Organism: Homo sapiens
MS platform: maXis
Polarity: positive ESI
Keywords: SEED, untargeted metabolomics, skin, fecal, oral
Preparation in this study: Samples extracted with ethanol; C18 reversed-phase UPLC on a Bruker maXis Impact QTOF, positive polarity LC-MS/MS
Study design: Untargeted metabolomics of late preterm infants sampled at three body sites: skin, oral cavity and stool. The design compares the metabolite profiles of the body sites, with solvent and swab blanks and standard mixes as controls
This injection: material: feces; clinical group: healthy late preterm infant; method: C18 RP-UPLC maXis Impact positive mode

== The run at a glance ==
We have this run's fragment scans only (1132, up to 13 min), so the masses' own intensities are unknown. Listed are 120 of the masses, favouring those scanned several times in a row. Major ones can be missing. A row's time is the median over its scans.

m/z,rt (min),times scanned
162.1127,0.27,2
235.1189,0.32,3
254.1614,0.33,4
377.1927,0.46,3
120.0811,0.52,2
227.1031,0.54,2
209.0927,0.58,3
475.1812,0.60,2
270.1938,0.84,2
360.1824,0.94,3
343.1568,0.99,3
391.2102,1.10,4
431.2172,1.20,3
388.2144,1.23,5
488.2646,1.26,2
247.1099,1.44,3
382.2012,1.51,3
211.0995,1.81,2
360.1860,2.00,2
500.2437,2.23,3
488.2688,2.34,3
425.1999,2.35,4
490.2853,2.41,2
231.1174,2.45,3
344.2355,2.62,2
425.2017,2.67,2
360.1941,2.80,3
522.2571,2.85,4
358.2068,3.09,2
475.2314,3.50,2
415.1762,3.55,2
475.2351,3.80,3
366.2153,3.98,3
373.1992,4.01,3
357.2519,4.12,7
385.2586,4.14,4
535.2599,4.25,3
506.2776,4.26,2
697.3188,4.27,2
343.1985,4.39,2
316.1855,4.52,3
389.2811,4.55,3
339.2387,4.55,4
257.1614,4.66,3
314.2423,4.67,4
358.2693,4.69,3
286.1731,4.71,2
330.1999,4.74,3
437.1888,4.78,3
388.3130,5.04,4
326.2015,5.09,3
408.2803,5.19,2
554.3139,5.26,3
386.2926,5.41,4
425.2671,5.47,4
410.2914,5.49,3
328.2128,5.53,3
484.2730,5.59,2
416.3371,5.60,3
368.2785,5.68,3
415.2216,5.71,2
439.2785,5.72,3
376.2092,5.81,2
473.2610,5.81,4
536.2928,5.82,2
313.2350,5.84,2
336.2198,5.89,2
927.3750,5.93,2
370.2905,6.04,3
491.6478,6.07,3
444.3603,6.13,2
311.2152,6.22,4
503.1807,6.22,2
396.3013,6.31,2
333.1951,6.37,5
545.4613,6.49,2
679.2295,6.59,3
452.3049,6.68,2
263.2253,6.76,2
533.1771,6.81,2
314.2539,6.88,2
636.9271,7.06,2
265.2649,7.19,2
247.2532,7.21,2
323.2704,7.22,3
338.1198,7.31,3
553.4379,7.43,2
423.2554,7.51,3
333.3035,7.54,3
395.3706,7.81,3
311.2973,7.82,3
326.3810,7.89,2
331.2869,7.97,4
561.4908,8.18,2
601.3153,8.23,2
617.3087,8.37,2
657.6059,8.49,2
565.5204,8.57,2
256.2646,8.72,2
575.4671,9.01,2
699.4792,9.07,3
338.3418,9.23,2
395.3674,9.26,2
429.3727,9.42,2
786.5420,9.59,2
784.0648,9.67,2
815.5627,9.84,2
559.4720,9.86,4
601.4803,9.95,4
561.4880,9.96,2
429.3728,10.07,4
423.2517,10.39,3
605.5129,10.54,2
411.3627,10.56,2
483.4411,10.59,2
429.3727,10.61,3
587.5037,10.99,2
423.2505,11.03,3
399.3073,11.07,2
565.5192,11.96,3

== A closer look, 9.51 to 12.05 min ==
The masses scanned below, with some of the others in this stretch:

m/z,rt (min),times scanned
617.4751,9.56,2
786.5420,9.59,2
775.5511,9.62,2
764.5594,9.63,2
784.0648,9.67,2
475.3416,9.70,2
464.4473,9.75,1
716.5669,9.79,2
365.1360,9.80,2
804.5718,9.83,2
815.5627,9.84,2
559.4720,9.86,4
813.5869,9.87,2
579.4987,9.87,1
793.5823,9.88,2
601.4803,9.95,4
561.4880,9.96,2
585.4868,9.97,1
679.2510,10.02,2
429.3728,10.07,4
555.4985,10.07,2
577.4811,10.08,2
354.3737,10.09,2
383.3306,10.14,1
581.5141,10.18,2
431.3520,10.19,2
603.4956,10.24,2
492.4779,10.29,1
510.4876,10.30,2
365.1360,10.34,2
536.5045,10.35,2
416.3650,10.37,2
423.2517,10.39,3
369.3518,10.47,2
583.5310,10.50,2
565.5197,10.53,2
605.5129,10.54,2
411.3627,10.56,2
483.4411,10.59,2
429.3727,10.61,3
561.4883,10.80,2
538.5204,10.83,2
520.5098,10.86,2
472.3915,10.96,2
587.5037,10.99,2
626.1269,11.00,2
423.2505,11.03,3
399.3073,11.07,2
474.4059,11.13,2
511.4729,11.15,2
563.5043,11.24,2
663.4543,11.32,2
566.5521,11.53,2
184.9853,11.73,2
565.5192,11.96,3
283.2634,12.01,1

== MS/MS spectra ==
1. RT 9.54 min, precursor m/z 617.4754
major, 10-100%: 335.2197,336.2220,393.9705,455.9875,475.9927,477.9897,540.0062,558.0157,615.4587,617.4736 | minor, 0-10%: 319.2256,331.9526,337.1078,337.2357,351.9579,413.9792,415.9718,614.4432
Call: Ion formula probably C36H66NaO6+. Much of the strong signal is not assigned to this ion.

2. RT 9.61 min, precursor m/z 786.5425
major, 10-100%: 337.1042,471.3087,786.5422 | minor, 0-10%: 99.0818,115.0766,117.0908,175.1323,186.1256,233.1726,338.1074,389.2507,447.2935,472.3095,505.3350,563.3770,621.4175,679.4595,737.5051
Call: Ion formula probably C44H78NNaO7P+. Another ion of the same compound would help confirm this.

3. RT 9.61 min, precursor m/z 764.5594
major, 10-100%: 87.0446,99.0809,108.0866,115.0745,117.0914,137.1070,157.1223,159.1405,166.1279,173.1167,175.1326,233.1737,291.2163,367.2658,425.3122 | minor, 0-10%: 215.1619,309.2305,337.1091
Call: Ion formula probably C44H79NO7P+. This scan alone may not settle the call. Confidence 0.73.
Annotated peaks:
- 233.1737: C12H25O4+
- 175.1326: C9H19O3+
- 173.1167: C9H17O3+
- 157.1223: C9H17O2+
- 117.0914: C6H13O2+
- 115.0745: C6H11O2+
- 99.0809: C6H11O+
- 87.0446: C4H7O2+

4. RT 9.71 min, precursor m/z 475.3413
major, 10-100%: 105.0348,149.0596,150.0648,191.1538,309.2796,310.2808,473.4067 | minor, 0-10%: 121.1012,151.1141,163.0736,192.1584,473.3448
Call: Tentatively 2-[2-[(Z)-octadec-9-enoyl]oxyethoxy]ethyl benzoate, CCCCCCCCC=CCCCCCCCC(=O)OCCOCCOC(=O)c1ccccc1 or a related isomer (C29H46O5, [M+H]+). Confidence 0.51. Likely class: Benzene and substituted derivatives.
Annotated peaks:
- 309.2796: C20H37O2+
- 151.1141: C10H15O+
- 149.0596: C9H9O2+
- 121.1012: C9H13+
- 105.0348: C7H5O+

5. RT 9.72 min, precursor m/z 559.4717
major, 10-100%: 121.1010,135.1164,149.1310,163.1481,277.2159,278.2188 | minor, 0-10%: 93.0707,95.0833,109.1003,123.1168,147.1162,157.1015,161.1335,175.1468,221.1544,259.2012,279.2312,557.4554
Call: Ion formula probably C34H64NaO4+. Another ion of the same compound would help confirm this. Confidence 0.63.
Annotated peaks:
- 161.1335: C12H17+
- 157.1015: C12H13+
- 123.1168: C9H15+
- 93.0707: C7H9+

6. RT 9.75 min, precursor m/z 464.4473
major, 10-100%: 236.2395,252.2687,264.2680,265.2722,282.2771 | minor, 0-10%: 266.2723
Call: ceramide; Cer 18:1;O2/12:0; C30H59NO3; [M+H-H2O]+. Double-bond positions are not determined.
Annotated peaks:
- 264.2680: C18H34N+
- 252.2687: C17H34N+
- 236.2395: C16H30N+

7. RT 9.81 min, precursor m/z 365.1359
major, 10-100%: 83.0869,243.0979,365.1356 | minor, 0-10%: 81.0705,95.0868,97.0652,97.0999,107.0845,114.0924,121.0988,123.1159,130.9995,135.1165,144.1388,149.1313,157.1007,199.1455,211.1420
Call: Ion formula probably C20H22NaO5+. This scan alone may not settle the call. Confidence 0.78.
Annotated peaks:
- 365.1356: C20H22NaO5+ (precursor)
- 243.0979: C13H16NaO3+
- 130.9995: C4H3O5+
- 97.0999: C7H13+
- 97.0652: C6H9O+
- 95.0868: C7H11+
- 83.0869: C6H11+
- 81.0705: C6H9+

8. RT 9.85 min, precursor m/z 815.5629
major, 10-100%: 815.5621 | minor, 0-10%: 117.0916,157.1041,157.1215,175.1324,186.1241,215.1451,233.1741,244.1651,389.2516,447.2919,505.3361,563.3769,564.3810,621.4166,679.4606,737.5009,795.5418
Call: Ion formula probably C46H81NaO8P+. Another ion of the same compound would help confirm this. Confidence 0.75.
Annotated peaks:
- 815.5621: C46H81NaO8P+ (precursor)
- 233.1741: C12H25O4+
- 215.1451: C15H19O+
- 175.1324: C9H19O3+
- 157.1215: C9H17O2+
- 117.0916: C6H13O2+

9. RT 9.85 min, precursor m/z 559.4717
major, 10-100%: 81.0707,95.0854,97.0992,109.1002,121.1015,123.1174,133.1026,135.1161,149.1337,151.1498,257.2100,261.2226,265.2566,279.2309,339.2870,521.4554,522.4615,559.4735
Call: Ion formula probably C36H63O4+. Confidence 0.88. Likely class: Fatty Acyls. This scan alone may not settle the call.
Annotated peaks:
- 559.4735: C36H63O4+ (precursor)
- 521.4554: C33H61O4+ (C3H2 lost)
- 339.2870: C21H39O3+
- 279.2309: C18H31O2+
- 265.2566: C18H33O+
- 261.2226: C18H29O+
- 257.2100: C15H29O3+
- 151.1498: C11H19+
- 149.1337: C11H17+
- 135.1161: C10H15+
- 133.1026: C10H13+
- 123.1174: C9H15+
- 121.1015: C9H13+
- 109.1002: C8H13+
- 95.0854: C7H11+
- 81.0707: C6H9+

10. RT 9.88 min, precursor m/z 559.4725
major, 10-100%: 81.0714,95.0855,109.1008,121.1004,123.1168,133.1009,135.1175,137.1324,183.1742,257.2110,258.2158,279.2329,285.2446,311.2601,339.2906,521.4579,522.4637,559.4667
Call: Ion formula probably C36H63O4+. Confidence 0.89. Likely class: Fatty Acyls. This scan alone may not settle the call.
Annotated peaks:
- 521.4579: C33H61O4+ (C3H2 lost)
- 339.2906: C21H39O3+
- 311.2601: C19H35O3+
- 285.2446: C17H33O3+
- 279.2329: C18H31O2+
- 257.2110: C15H29O3+
- 183.1742: C12H23O+
- 137.1324: C10H17+
- 135.1175: C10H15+
- 133.1009: C10H13+
- 123.1168: C9H15+
- 121.1004: C9H13+
- 109.1008: C8H13+
- 95.0855: C7H11+
- 81.0714: C6H9+

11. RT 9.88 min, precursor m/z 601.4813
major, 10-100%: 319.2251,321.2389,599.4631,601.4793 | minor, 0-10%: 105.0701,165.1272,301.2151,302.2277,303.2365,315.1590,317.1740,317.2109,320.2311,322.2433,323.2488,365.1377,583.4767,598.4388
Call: Ion C36H66NaO5+, likely [M+Na]+ of C36H66O5; structure open. Confidence 0.78.
Annotated peaks:
- 601.4793: C36H66NaO5+ (precursor)
- 583.4767: C36H64NaO4+ (H2O lost)
- 321.2389: C18H34NaO3+
- 303.2365: C20H31O2+
- 105.0701: C8H9+
Structure candidates for C36H66O5 [M+Na]+, most likely first:
- CCCCCCC(O)CC=CCCCCCCCC(=O)OC(=O)CCCCCCCC=CCC(O)CCCCCC: 0.13
- CCCCCCC(CC=CCCCCCCCC(=O)O)OC(CC=CCCCCCCCC(=O)O)CCCCCC: 0.12
- CCCCCCC(O)CC=CCCCCCCCC(=O)OC(CC=CCCCCCCCC(=O)O)CCCCCC: 0.07
- CCCCCC=CCC(CCCCCCCCC(=O)O)OC(CC=CCCCCC)CCCCCCCCC(=O)O: 0.07
- CCCCCC=CCCC(CCCCCCCC(=O)O)OC(CCC=CCCCCC)CCCCCCCC(=O)O: 0.05
- other: 0.56

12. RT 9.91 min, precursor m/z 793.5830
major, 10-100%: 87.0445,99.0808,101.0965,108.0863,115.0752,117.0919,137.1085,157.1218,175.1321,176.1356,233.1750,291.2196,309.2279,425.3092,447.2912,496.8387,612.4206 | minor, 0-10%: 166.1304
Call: Small ions: 137.1085 C8H13N2+, 87.0445 C4H7O2+. No confident formula. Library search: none.

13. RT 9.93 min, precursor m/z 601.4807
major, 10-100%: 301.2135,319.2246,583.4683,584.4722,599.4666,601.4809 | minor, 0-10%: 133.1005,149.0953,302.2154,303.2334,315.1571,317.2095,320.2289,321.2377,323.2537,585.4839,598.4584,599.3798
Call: Ion C36H66NaO5+, likely [M+Na]+ of C36H66O5; structure open. This scan alone may not settle the call. Confidence 0.81.
Annotated peaks:
- 601.4809: C36H66NaO5+ (precursor)
- 583.4683: C36H64NaO4+ (H2O lost)
- 323.2537: C18H36NaO3+
- 321.2377: C18H34NaO3+
- 301.2135: C18H30NaO2+
Structure candidates for C36H66O5 [M+Na]+, most likely first:
- CCCCCCC(O)CC=CCCCCCCCC(=O)OC(=O)CCCCCCCC=CCC(O)CCCCCC: 0.18
- CCCCCCC(O)CC=CCCCCCCCC(=O)OC(CC=CCCCCCCCC(=O)O)CCCCCC: 0.08
- CCCCCCC(CC=CCCCCCCCC(=O)O)OC(CC=CCCCCCCCC(=O)O)CCCCCC: 0.05
- CCCCCC=CCC(CCCCCCCCC(=O)O)OC(CC=CCCCCC)CCCCCCCCC(=O)O: 0.04
- 10-[(Z)-10-hydroxyoctadec-12-enoyl]oxyoctadec-12-enoic acid, CCCCCC=CCC(O)CCCCCCCCC(=O)OC(CC=CCCCCC)CCCCCCCCC(=O)O: 0.04
- other: 0.61

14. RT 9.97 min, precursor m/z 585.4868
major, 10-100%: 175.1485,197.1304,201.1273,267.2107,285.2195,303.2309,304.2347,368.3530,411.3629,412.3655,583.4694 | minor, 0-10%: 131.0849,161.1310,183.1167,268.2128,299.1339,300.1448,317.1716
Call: Ion formula probably C38H65O4+. Confidence 0.58.
Annotated peaks:
- 411.3629: C29H47O+
- 303.2309: C20H31O2+
- 285.2195: C20H29O+
- 267.2107: C20H27+
- 201.1273: C14H17O+
- 183.1167: C14H15+
- 175.1485: C13H19+
- 131.0849: C10H11+

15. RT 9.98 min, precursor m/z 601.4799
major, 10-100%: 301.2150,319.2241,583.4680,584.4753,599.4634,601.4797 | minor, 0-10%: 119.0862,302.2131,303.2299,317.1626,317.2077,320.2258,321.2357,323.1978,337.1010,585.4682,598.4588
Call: Ion C36H66NaO5+, likely [M+Na]+ of C36H66O5; structure open. This scan alone may not settle the call. Confidence 0.80.
Annotated peaks:
- 601.4797: C36H66NaO5+ (precursor)
- 583.4680: C36H64NaO4+ (H2O lost)
- 319.2241: C18H32NaO3+
- 317.2077: C18H30NaO3+
- 119.0862: C9H11+
Structure candidates for C36H66O5 [M+Na]+, most likely first:
- CCCCCCC(O)CC=CCCCCCCCC(=O)OC(=O)CCCCCCCC=CCC(O)CCCCCC: 0.16
- CCCCCCC(O)CC=CCCCCCCCC(=O)OC(CC=CCCCCCCCC(=O)O)CCCCCC: 0.08
- CCCCCCC(CC=CCCCCCCCC(=O)O)OC(CC=CCCCCCCCC(=O)O)CCCCCC: 0.04
- CCCCCC=CCC(CCCCCCCCC(=O)O)OC(CC=CCCCCC)CCCCCCCCC(=O)O: 0.04
- 10-[(Z)-10-hydroxyoctadec-12-enoyl]oxyoctadec-12-enoic acid, CCCCCC=CCC(O)CCCCCCCCC(=O)OC(CC=CCCCCC)CCCCCCCCC(=O)O: 0.04
- other: 0.64

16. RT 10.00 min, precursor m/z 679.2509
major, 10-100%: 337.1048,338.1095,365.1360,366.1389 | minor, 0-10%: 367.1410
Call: Candidate ion formulas, none certain: C29H43O18+, score 0.08. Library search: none.

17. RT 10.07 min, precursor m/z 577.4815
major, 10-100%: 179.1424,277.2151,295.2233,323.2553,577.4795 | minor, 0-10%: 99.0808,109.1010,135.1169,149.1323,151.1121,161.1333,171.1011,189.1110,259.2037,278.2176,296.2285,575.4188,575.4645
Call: Ion C34H66NaO5+, likely [M+Na]+ of C34H66O5; structure open. Confidence 0.89. Likely class: Fatty Acyls. Another ion of the same compound would help confirm this.
Annotated peaks:
- 577.4795: C34H66NaO5+ (precursor)
- 323.2553: C18H36NaO3+
- 295.2233: C16H32NaO3+
- 259.2037: C16H28NaO+
- 189.1110: C9H17O4+
- 161.1333: C12H17+
- 151.1121: C10H15O+
- 135.1169: C10H15+
- 99.0808: C6H11O+

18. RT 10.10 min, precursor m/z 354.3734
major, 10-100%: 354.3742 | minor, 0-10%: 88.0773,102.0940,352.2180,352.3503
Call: Ion formula C23H48NO+; adduct and structure open. This scan alone may not settle the call.

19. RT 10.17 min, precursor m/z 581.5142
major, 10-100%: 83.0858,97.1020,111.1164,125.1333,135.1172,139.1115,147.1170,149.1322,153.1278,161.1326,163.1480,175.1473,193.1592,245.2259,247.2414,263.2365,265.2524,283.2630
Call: Tentatively 12-[(Z,12R)-12-hydroxyoctadec-9-enoyl]oxyoctadecanoic acid, CCCCCCC(O)CC=CCCCCCCCC(=O)OC(CCCCCC)CCCCCCCCCCC(=O)O or a related isomer (C36H68O5, [M+H]+). Confidence 0.51. Likely class: Fatty Acyls.
Annotated peaks:
- 283.2630: C18H35O2+
- 265.2524: C18H33O+
- 263.2365: C18H31O+
- 247.2414: C18H31+
- 245.2259: C18H29+
- 193.1592: C13H21O+
- 175.1473: C13H19+
- 163.1480: C12H19+
- 161.1326: C12H17+
- 153.1278: C10H17O+
- 149.1322: C11H17+
- 147.1170: C11H15+
- 139.1115: C9H15O+
- 135.1172: C10H15+
- 125.1333: C9H17+
- 111.1164: C8H15+
- 97.1020: C7H13+
- 83.0858: C6H11+
Structure candidates for C36H68O5 [M+H]+, most likely first:
- 12-[(Z,12R)-12-hydroxyoctadec-9-enoyl]oxyoctadecanoic acid, CCCCCCC(O)CC=CCCCCCCCC(=O)OC(CCCCCC)CCCCCCCCCCC(=O)O: 0.24
- other: 0.76

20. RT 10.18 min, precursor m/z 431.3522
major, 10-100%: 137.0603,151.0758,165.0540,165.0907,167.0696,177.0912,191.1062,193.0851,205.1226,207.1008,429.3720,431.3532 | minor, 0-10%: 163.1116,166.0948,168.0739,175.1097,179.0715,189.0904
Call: Ion formula probably C28H47O3+. This scan alone may not settle the call. Confidence 0.70.
Annotated peaks:
- 431.3532: C28H47O3+ (precursor)
- 207.1008: C12H15O3+
- 205.1226: C13H17O2+
- 193.0851: C11H13O3+
- 191.1062: C12H15O2+
- 189.0904: C12H13O2+
- 179.0715: C10H11O3+
- 177.0912: C11H13O2+
- 167.0696: C9H11O3+
- 165.0907: C10H13O2+
- 165.0540: C9H9O3+
- 163.1116: C11H15O+
- 151.0758: C9H11O2+
- 137.0603: C8H9O2+
Structure candidates for C28H46O3 [M+H]+, most likely first:
- CC1=C(C)C2=C(CCC(C)(CCCC(C)CCCC(C)CCCC(C)C)O2)C(=O)C1=O: 0.07
- CC(=CCC1=C(O)C(C)=C(C)C(=O)C1=O)CCCC(C)CCCC(C)CCCC(C)C: 0.04
- Cc1c(O)cc2c(c1C)OC(C)(CCCC(C)CCCC(C)CCCC(C)C)CC2=O: 0.03
- other: 0.86

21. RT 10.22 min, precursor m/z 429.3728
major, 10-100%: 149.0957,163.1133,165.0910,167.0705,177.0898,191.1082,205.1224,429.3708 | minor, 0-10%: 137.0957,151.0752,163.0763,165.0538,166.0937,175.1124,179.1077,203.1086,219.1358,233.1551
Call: Ion formula probably C29H49O2+. Confidence 0.58.
Annotated peaks:
- 429.3708: C29H49O2+ (precursor)
- 233.1551: C15H21O2+
- 205.1224: C13H17O2+
- 203.1086: C13H15O2+
- 191.1082: C12H15O2+
- 179.1077: C11H15O2+
- 177.0898: C11H13O2+
- 175.1124: C12H15O+
- 165.0910: C10H13O2+
- 163.1133: C11H15O+
- 163.0763: C10H11O2+
- 151.0752: C9H11O2+
- 149.0957: C10H13O+
- 137.0957: C9H13O+

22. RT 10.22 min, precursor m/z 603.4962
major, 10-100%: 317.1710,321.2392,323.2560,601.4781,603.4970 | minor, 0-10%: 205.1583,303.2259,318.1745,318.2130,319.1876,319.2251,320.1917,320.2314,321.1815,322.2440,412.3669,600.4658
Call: Appears at about the same time as scan 19, and together they fit one molecule, C36H68O5, as [M+H]+ there and [M+Na]+ here. Tentatively 12-[(Z,12R)-12-hydroxyoctadec-9-enoyl]oxyoctadecanoic acid, CCCCCCC(O)CC=CCCCCCCCC(=O)OC(CCCCCC)CCCCCCCCCCC(=O)O or a related isomer (C36H68O5, [M+Na]+). Confidence 0.51. Likely class: Fatty Acyls. Another ion of the same compound would help confirm this.
Annotated peaks:
- 603.4970: C36H68NaO5+ (precursor)
- 321.2392: C18H34NaO3+
- 319.1876: C17H28NaO4+

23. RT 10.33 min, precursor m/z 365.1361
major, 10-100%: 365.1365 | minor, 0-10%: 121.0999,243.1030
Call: Ion formula probably C20H22NaO5+. This scan alone may not settle the call. Confidence 0.87.
Annotated peaks:
- 365.1365: C20H22NaO5+ (precursor)
- 243.1030: C15H15O3+

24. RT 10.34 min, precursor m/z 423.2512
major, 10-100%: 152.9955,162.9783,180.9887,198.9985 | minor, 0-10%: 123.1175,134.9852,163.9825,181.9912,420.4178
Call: Ion C20H40O7P+, likely [M+H]+ of C20H39O7P; structure open. This scan alone may not settle the call. Confidence 0.86.
Annotated peaks:
- 180.9887: C4H6O6P+
- 162.9783: C4H4O5P+
- 152.9955: C3H6O5P+
- 134.9852: C3H4O4P+
- 123.1175: C9H15+
Structure candidates for C20H39O7P [M+H]+, most likely first:
- dibutyl 2-dibutoxyphosphorylbutanedioate, CCCCOC(=O)CC(C(=O)OCCCC)P(=O)(OCCCC)OCCCC: 0.30
- (1,4-dioctoxy-1,4-dioxobutan-2-yl)phosphonic acid, CCCCCCCCOC(=O)CC(C(=O)OCCCCCCCC)P(=O)(O)O: 0.11
- other: 0.59

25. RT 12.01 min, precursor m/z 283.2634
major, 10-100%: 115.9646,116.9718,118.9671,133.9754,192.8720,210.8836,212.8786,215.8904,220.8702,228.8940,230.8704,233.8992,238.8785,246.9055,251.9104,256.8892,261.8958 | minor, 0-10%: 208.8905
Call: Likely inorganic or metal-containing ion. Confidence 0.80.

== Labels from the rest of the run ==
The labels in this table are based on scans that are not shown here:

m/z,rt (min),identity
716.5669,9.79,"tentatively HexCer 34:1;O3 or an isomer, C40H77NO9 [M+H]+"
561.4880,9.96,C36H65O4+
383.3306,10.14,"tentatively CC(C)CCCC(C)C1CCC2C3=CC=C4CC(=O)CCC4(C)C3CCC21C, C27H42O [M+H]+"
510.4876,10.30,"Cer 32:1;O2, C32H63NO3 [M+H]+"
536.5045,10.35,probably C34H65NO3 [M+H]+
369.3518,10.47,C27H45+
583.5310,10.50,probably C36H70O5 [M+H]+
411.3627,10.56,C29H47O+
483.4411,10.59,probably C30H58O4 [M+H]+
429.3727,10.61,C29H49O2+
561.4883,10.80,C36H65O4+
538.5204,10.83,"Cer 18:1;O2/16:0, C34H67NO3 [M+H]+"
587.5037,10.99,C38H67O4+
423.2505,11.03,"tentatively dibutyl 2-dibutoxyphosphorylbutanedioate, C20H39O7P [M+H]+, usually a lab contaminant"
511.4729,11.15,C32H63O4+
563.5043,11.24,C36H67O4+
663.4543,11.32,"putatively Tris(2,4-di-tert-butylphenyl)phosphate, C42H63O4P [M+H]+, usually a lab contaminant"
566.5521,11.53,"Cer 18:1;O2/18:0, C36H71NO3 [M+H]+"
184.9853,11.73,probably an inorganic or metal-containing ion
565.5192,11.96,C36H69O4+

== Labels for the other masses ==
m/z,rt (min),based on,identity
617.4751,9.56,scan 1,tentatively C36H66NaO6+ (the spectrum may be mixed)
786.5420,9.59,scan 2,tentatively C44H78NNaO7P+
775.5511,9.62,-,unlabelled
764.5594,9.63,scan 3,tentatively C44H79NO7P+
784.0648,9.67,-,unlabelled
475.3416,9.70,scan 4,"tentatively 2-[2-[(Z)-octadec-9-enoyl]oxyethoxy]ethyl benzoate or an isomer, C29H46O5 [M+H]+, usually a lab contaminant"
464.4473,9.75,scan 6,"Cer 18:1;O2/12:0, C30H59NO3 [M+H-H2O]+"
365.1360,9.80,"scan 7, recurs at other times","tentatively C20H22NaO5+ (perhaps background, or a peak's tail)"
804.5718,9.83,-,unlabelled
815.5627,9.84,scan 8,tentatively C46H81NaO8P+
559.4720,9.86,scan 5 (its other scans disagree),tentatively C34H64NaO4+
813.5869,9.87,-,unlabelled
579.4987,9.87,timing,probably [M+H]+ of the molecule that gives 601.4803 (C36H66O5)
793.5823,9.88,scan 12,unlabelled
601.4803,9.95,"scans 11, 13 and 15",probably C36H66O5 [M+Na]+
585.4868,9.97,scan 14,tentatively C38H65O4+
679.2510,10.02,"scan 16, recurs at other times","unlabelled (perhaps background, or a peak's tail)"
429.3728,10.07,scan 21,tentatively C29H49O2+
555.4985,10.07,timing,probably [M+H]+ of the molecule that gives 577.4811 (C34H66O5)
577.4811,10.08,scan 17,probably C34H66O5 [M+Na]+
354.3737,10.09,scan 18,probably C23H48NO+
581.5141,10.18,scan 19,"tentatively 12-[(Z,12R)-12-hydroxyoctadec-9-enoyl]oxyoctadecanoic acid or an isomer, C36H68O5 [M+H]+"
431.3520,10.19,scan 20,tentatively C28H47O3+
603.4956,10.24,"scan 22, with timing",probably [M+Na]+ of the molecule that gives 581.5141 (C36H68O5)
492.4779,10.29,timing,probably [M+H-H2O]+ of the molecule that gives 510.4876 (Cer 32:1;O2)
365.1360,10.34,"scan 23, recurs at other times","tentatively C20H22NaO5+ (perhaps background, or a peak's tail)"
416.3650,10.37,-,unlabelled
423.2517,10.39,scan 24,probably C20H39O7P [M+H]+
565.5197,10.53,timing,probably [M+H-H2O]+ of the molecule that gives 583.5310 (C36H70O5)
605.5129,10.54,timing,probably [M+Na]+ of the molecule that gives 583.5310 (C36H70O5)
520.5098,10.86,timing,probably [M+H-H2O]+ of the molecule that gives 538.5204 (Cer 18:1;O2/16:0)
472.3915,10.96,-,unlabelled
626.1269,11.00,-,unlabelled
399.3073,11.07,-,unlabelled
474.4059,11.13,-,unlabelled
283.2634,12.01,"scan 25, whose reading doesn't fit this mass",unlabelled

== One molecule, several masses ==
- At 9.95 min, 2 masses probably come from one molecule, C36H66O5: 601.4803 [M+Na]+ and 579.4987 [M+H]+.
- At 10.08 min, 2 masses probably come from one molecule, C34H66O5: 577.4811 [M+Na]+ and 555.4985 [M+H]+.
- At 10.18 min, 2 masses probably come from one molecule, tentatively 12-[(Z,12R)-12-hydroxyoctadec-9-enoyl]oxyoctadecanoic acid or an isomer (C36H68O5): 581.5141 [M+H]+ and 603.4956 [M+Na]+.
- At 10.30 min, 2 masses probably come from one molecule, Cer 32:1;O2 (C32H63NO3): 510.4876 [M+H]+ and 492.4779 [M+H-H2O]+.
- At 10.50 min, 3 masses probably come from one molecule, C36H70O5: 583.5310 [M+H]+, 605.5129 [M+Na]+ and 565.5197 [M+H-H2O]+.
- At 10.83 min, 2 masses probably come from one molecule, Cer 18:1;O2/16:0 (C34H67NO3): 538.5204 [M+H]+ and 520.5098 [M+H-H2O]+.